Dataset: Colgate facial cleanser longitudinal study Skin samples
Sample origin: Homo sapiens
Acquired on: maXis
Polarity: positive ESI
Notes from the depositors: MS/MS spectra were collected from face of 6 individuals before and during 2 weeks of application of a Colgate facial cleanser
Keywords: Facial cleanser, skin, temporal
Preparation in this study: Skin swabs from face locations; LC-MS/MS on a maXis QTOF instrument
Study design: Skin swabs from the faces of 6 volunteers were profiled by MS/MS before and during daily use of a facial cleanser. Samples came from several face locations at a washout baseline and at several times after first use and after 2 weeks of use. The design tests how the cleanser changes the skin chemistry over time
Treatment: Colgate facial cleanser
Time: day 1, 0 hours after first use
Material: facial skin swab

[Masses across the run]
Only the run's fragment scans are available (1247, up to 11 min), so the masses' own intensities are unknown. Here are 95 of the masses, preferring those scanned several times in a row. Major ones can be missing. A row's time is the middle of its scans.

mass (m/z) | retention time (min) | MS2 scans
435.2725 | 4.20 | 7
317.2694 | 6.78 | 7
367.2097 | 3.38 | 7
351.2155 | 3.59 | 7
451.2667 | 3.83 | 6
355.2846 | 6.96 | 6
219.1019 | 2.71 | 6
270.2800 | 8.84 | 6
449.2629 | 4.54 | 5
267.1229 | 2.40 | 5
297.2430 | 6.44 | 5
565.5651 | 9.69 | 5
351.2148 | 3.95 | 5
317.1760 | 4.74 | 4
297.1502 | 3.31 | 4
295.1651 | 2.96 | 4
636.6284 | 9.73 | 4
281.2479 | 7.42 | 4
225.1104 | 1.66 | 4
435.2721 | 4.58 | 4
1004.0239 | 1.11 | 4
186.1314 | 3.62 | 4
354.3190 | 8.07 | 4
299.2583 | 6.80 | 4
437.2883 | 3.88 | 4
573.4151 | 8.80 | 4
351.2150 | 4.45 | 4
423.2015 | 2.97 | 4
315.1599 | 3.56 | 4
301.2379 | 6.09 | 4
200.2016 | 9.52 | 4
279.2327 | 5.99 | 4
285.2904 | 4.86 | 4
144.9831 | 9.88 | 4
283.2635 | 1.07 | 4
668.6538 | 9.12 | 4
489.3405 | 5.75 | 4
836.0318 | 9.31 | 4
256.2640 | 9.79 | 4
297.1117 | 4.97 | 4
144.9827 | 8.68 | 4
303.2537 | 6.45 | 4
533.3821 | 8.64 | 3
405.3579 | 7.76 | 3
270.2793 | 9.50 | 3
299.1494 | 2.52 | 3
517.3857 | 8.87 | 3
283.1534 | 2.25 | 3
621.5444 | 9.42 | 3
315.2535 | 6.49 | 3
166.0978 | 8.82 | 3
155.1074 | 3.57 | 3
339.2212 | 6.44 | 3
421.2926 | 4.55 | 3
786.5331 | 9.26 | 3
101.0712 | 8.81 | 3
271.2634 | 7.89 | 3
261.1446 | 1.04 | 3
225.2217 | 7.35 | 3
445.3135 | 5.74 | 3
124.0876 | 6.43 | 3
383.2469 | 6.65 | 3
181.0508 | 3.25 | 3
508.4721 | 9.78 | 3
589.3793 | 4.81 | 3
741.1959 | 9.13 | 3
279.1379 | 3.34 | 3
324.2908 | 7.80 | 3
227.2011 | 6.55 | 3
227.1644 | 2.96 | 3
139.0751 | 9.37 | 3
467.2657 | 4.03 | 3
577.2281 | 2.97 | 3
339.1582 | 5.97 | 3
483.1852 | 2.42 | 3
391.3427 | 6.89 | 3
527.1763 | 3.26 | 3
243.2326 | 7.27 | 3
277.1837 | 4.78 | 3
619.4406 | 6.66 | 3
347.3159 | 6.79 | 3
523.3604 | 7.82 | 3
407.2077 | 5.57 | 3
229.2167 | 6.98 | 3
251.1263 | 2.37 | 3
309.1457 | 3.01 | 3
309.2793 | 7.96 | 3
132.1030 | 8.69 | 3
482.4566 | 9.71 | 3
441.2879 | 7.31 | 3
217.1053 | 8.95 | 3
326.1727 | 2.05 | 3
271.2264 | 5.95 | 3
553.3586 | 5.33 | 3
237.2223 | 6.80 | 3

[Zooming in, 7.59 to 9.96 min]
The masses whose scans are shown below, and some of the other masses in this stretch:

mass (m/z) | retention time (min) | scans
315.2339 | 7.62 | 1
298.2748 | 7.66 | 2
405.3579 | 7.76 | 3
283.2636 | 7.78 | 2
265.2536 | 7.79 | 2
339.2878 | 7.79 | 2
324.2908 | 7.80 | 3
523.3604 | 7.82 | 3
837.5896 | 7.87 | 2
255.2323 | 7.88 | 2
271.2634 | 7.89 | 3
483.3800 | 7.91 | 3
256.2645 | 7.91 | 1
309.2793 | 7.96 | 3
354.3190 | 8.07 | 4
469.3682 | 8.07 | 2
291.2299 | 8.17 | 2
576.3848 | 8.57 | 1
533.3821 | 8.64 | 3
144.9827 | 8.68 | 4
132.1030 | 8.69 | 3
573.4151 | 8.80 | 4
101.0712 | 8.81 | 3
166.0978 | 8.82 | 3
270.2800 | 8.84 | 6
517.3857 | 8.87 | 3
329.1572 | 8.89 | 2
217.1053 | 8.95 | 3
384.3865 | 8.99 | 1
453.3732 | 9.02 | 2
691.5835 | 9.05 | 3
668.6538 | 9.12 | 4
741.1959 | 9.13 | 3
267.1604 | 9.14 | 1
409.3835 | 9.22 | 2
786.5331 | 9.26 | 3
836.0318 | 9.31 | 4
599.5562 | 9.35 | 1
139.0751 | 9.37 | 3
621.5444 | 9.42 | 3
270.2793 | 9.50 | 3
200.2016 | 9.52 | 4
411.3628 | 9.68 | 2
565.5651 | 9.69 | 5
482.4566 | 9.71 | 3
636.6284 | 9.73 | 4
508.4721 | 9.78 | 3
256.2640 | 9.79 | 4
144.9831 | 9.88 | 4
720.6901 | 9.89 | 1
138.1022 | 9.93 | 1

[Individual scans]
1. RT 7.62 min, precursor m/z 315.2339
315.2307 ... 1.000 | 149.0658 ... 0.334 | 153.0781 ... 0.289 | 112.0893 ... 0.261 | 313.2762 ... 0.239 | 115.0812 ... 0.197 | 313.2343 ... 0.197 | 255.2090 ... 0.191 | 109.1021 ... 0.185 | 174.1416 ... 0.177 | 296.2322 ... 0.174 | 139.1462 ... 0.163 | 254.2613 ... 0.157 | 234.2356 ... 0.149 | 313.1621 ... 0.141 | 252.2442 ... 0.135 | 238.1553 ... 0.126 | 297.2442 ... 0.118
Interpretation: Tentative composition C21H31O2+. This scan alone may not settle the call.

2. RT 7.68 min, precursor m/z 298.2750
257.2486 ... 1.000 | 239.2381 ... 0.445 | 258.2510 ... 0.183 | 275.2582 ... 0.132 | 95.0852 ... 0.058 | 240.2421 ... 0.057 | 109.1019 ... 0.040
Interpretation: Ion formula C18H36NO2+; adduct and structure open. Estimated probability 0.95.
Peaks: 257.2486 C16H33O2+ (C2H3N lost) | 239.2381 C16H31O+ (C2H5NO lost) | 109.1019 C8H13+ (C10H23NO2 lost) | 95.0852 C7H11+

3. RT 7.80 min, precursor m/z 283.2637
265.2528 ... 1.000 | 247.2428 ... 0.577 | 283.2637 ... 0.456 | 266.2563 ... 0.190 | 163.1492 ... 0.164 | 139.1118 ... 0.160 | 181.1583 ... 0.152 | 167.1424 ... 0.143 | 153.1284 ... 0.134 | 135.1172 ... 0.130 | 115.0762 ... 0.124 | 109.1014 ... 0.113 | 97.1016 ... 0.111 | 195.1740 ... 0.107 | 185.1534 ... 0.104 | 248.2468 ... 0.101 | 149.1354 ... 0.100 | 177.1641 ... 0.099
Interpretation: Ion formula C18H35O2+; adduct and structure open. Estimated probability 1.00.
Peaks: 283.2637 C18H35O2+ (precursor) | 265.2528 C18H33O+ (H2O lost) | 247.2428 C18H31+ (2 H2O lost) | 195.1740 C13H23O+ (C5H12O lost) | 185.1534 C11H21O2+ (C7H14 lost) | 181.1583 C12H21O+ (C6H14O lost) | 167.1424 C11H19O+ (C7H16O lost) | 153.1284 C10H17O+ (C8H18O lost) | 139.1118 C9H15O+ (C9H20O lost) | 135.1172 C10H15+ | 115.0762 C6H11O2+ (C12H24 lost) | 109.1014 C8H13+ (C10H22O2 lost) | 97.1016 C7H13+ (C11H22O2 lost)

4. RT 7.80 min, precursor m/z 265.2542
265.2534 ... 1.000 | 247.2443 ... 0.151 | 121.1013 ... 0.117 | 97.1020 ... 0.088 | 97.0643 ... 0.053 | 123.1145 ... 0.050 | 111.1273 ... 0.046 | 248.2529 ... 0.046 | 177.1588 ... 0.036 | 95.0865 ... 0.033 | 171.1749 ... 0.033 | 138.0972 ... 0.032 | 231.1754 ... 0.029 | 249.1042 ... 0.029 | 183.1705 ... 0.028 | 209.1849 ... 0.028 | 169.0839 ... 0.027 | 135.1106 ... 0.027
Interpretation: Tentative composition C18H33O+.

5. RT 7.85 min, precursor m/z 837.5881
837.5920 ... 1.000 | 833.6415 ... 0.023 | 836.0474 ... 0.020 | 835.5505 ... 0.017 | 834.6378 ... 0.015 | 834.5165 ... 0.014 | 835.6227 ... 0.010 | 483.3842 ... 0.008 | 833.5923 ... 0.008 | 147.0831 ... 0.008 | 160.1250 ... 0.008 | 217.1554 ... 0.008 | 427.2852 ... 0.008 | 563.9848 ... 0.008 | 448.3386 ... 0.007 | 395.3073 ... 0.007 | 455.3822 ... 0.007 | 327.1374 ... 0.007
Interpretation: Tentative composition C42H86NaO14+. Another ion of the same compound would help confirm this.

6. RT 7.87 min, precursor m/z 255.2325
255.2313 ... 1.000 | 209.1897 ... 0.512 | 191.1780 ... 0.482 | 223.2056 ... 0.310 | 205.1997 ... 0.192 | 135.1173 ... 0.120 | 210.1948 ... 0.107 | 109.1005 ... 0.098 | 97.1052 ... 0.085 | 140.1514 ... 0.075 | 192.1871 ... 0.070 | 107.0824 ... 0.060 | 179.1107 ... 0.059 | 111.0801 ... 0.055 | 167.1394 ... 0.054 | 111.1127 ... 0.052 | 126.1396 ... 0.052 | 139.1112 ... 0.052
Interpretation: Ion formula C16H31O2+; adduct and structure open. Estimated probability 1.00.
Peaks: 255.2313 C16H31O2+ (precursor) | 223.2056 C15H27O+ (CH4O lost) | 209.1897 C14H25O+ (C2H6O lost) | 191.1780 C14H23+ | 139.1112 C9H15O+ (C7H16O lost) | 135.1173 C10H15+ | 111.0801 C7H11O+ (C9H20O lost) | 109.1005 C8H13+ (C8H18O2 lost)

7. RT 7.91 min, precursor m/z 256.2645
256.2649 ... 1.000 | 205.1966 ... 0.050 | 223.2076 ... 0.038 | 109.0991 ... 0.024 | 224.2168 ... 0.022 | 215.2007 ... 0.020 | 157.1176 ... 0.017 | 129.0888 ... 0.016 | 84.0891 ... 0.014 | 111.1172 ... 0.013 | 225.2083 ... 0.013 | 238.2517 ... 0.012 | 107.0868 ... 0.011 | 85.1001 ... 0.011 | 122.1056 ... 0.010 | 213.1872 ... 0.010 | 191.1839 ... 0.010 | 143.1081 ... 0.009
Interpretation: Tentative composition C16H34NO+. This scan alone may not settle the call.

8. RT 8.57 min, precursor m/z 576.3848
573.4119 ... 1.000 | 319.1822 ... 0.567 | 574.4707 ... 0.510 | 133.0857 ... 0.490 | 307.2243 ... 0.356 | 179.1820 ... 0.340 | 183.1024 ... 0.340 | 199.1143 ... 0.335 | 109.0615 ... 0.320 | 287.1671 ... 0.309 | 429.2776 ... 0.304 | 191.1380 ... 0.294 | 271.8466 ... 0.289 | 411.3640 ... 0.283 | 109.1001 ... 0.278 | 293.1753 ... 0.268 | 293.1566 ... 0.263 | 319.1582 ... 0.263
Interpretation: Not annotated.

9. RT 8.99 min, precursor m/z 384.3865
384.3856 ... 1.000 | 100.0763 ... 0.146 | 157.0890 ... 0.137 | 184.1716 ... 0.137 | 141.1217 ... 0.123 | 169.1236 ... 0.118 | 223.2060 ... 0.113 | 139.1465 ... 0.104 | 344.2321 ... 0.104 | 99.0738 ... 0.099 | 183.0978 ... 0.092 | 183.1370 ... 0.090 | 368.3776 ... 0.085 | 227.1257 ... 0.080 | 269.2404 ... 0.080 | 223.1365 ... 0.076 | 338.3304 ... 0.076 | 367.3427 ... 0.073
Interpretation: Low-mass fragments fit 100.0763 C5H10NO+.

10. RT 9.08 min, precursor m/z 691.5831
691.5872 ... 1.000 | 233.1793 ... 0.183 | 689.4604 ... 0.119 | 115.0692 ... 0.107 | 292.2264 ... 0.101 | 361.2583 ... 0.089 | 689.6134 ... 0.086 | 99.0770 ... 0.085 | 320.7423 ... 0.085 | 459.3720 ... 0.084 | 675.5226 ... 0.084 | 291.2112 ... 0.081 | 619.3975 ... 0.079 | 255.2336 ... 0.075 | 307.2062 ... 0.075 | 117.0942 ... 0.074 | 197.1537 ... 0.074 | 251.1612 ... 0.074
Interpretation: Not annotated.

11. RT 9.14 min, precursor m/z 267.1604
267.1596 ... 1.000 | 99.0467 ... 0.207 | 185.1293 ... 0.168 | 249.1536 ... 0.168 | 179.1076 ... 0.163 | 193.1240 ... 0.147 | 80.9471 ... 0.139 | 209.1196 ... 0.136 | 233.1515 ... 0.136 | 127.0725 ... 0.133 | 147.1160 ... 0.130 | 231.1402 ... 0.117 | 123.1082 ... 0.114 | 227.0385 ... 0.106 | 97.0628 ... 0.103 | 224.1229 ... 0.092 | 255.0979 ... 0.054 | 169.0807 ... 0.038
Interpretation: Tentative composition C15H23O4+. This scan alone may not settle the call.

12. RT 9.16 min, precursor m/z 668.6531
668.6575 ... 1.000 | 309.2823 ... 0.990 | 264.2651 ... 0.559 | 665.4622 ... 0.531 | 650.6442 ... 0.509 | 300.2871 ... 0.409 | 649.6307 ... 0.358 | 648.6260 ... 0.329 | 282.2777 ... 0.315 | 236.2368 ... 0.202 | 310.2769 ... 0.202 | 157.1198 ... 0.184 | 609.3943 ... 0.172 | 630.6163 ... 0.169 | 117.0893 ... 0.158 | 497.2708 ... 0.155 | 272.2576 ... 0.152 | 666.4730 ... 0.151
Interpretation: Tentative composition C42H86NO4+.

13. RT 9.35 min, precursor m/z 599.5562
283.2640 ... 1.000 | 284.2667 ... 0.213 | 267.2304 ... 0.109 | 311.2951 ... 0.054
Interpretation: Tentative formulas, best first: C37H75O5+, score 0.29.

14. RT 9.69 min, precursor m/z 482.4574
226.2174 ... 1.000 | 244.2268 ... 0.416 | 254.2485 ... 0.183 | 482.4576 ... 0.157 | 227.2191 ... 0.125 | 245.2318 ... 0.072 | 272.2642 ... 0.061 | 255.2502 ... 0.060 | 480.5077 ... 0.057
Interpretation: Ion C30H60NO3+, likely [M+H]+ of C30H59NO3; structure open. Estimated probability 0.98.
Peaks: 482.4576 C30H60NO3+ (precursor) | 254.2485 C16H32NO+ | 244.2268 C14H30NO2+ | 226.2174 C14H28NO+
Structure candidates for C30H59NO3 [M+H]+, most likely first: CCCCCCCCCCCCCCCC(=O)OCCNC(=O)CCCCCCCCCCC (in silico), p=16% | other, p=84%

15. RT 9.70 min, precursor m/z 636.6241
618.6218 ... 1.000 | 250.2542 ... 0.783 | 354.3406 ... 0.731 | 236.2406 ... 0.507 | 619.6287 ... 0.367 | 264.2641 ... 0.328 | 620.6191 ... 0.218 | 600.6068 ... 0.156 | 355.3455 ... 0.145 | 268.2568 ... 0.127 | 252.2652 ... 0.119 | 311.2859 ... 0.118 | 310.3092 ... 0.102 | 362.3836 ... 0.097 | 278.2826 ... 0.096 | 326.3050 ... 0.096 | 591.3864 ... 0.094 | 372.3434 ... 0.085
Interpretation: Ion C41H82NO3+, likely [M+H]+ of C41H81NO3; structure open. Estimated probability 0.75.
Peaks: 618.6218 C41H80NO2+ (H2O lost) | 600.6068 C41H78NO+ (2 H2O lost) | 326.3050 C20H40NO2+ | 310.3092 C20H40NO+ | 278.2826 C19H36N+ | 250.2542 C17H32N+

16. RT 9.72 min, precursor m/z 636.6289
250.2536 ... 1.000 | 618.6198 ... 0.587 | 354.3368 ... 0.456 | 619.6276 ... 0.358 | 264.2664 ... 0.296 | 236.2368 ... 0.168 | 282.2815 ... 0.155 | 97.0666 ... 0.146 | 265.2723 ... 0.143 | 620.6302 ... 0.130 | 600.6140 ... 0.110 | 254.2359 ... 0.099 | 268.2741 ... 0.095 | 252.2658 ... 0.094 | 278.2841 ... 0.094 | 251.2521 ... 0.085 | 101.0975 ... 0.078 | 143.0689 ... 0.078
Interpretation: Ion C41H82NO3+, likely [M+H]+ of C41H81NO3; structure open. Estimated probability 0.99. Class: Sphingolipids.
Peaks: 618.6198 C41H80NO2+ (H2O lost) | 354.3368 C22H44NO2+ | 278.2841 C19H36N+ | 264.2664 C18H34N+ | 250.2536 C17H32N+ | 236.2368 C16H30N+ | 143.0689 C7H11O3+

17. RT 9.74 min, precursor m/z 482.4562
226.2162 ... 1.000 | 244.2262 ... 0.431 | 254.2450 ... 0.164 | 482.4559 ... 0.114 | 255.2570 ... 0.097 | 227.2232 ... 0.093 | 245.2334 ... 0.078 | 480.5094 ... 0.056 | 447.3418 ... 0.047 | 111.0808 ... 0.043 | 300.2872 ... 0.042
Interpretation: Ion C30H60NO3+, likely [M+H]+ of C30H59NO3; structure open. Estimated probability 0.96.
Peaks: 482.4559 C30H60NO3+ (precursor) | 300.2872 C18H38NO2+ (C12H22O lost) | 244.2262 C14H30NO2+ | 226.2162 C14H28NO+ | 111.0808 C7H11O+
Structure candidates for C30H59NO3 [M+H]+, most likely first: CCCCCCCCCCCCCCCC(=O)OCCNC(=O)CCCCCCCCCCC (in silico), p=16% | other, p=84%

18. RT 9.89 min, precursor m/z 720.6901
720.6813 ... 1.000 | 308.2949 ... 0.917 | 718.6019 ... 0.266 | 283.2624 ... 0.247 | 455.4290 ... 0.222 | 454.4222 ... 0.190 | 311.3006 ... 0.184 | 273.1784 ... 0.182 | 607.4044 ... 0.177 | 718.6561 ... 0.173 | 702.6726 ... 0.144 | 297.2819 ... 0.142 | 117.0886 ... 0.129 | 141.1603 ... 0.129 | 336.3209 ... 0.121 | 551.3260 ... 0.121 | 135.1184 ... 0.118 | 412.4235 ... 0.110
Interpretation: Tentative formulas, best first: C46H90NO4+, score 0.10.

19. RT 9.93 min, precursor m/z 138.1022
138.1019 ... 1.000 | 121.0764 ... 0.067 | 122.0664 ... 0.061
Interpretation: Tentative composition C7H12N3+. This scan alone may not settle the call. Estimated probability 0.77.
Peaks: 138.1019 C7H12N3+ (precursor) | 121.0764 C7H9N2+ (NH3 lost)
Structure candidates for C7H11N3 [M+H]+, most likely first: Isaxonine, CC(C)Nc1ncccn1, p=11% | 2,4,6-triaminotoluene, Cc1c(N)cc(N)cc1N, p=4% | other, p=85%

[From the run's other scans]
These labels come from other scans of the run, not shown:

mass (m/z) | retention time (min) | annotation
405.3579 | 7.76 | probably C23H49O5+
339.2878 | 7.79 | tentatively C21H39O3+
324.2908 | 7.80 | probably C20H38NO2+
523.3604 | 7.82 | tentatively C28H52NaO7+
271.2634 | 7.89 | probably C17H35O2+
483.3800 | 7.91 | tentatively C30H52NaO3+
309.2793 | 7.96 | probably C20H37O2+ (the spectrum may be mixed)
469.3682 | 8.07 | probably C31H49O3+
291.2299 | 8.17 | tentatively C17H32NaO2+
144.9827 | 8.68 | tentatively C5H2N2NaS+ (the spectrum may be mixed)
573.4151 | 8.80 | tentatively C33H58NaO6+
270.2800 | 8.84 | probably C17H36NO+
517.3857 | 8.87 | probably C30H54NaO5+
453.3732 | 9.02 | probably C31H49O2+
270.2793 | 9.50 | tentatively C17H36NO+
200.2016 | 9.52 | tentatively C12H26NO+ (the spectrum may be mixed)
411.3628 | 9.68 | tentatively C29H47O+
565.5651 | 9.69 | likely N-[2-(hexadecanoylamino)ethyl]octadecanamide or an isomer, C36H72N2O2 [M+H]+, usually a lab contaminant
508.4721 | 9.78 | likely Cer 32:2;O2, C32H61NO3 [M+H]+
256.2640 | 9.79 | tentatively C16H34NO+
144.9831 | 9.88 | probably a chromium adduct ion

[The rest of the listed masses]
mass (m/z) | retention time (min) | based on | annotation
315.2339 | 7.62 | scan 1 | tentatively C21H31O2+
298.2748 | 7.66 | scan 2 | C18H36NO2+
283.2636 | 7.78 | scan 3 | C18H35O2+
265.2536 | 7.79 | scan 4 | tentatively C18H33O+
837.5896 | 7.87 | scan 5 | tentatively C42H86NaO14+
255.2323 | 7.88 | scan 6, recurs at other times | C16H31O2+ (perhaps background, or a peak's tail)
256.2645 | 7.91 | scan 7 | tentatively C16H34NO+
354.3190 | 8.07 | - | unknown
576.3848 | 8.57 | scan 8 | unknown
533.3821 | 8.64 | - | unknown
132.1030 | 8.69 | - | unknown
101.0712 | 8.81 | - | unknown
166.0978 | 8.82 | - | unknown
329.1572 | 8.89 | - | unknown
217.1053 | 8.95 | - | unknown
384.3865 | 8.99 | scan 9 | unknown
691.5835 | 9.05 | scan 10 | unknown
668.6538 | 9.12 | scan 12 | tentatively C42H86NO4+
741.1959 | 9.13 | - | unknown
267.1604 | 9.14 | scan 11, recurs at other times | tentatively C15H23O4+ (perhaps background, or a peak's tail)
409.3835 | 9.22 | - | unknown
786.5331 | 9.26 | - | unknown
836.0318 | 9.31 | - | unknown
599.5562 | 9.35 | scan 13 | unknown
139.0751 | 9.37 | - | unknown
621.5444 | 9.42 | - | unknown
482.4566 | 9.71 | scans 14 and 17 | probably C30H59NO3 [M+H]+
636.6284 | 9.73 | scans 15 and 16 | probably C41H81NO3 [M+H]+
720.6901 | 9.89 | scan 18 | unknown
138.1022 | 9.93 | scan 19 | tentatively C7H12N3+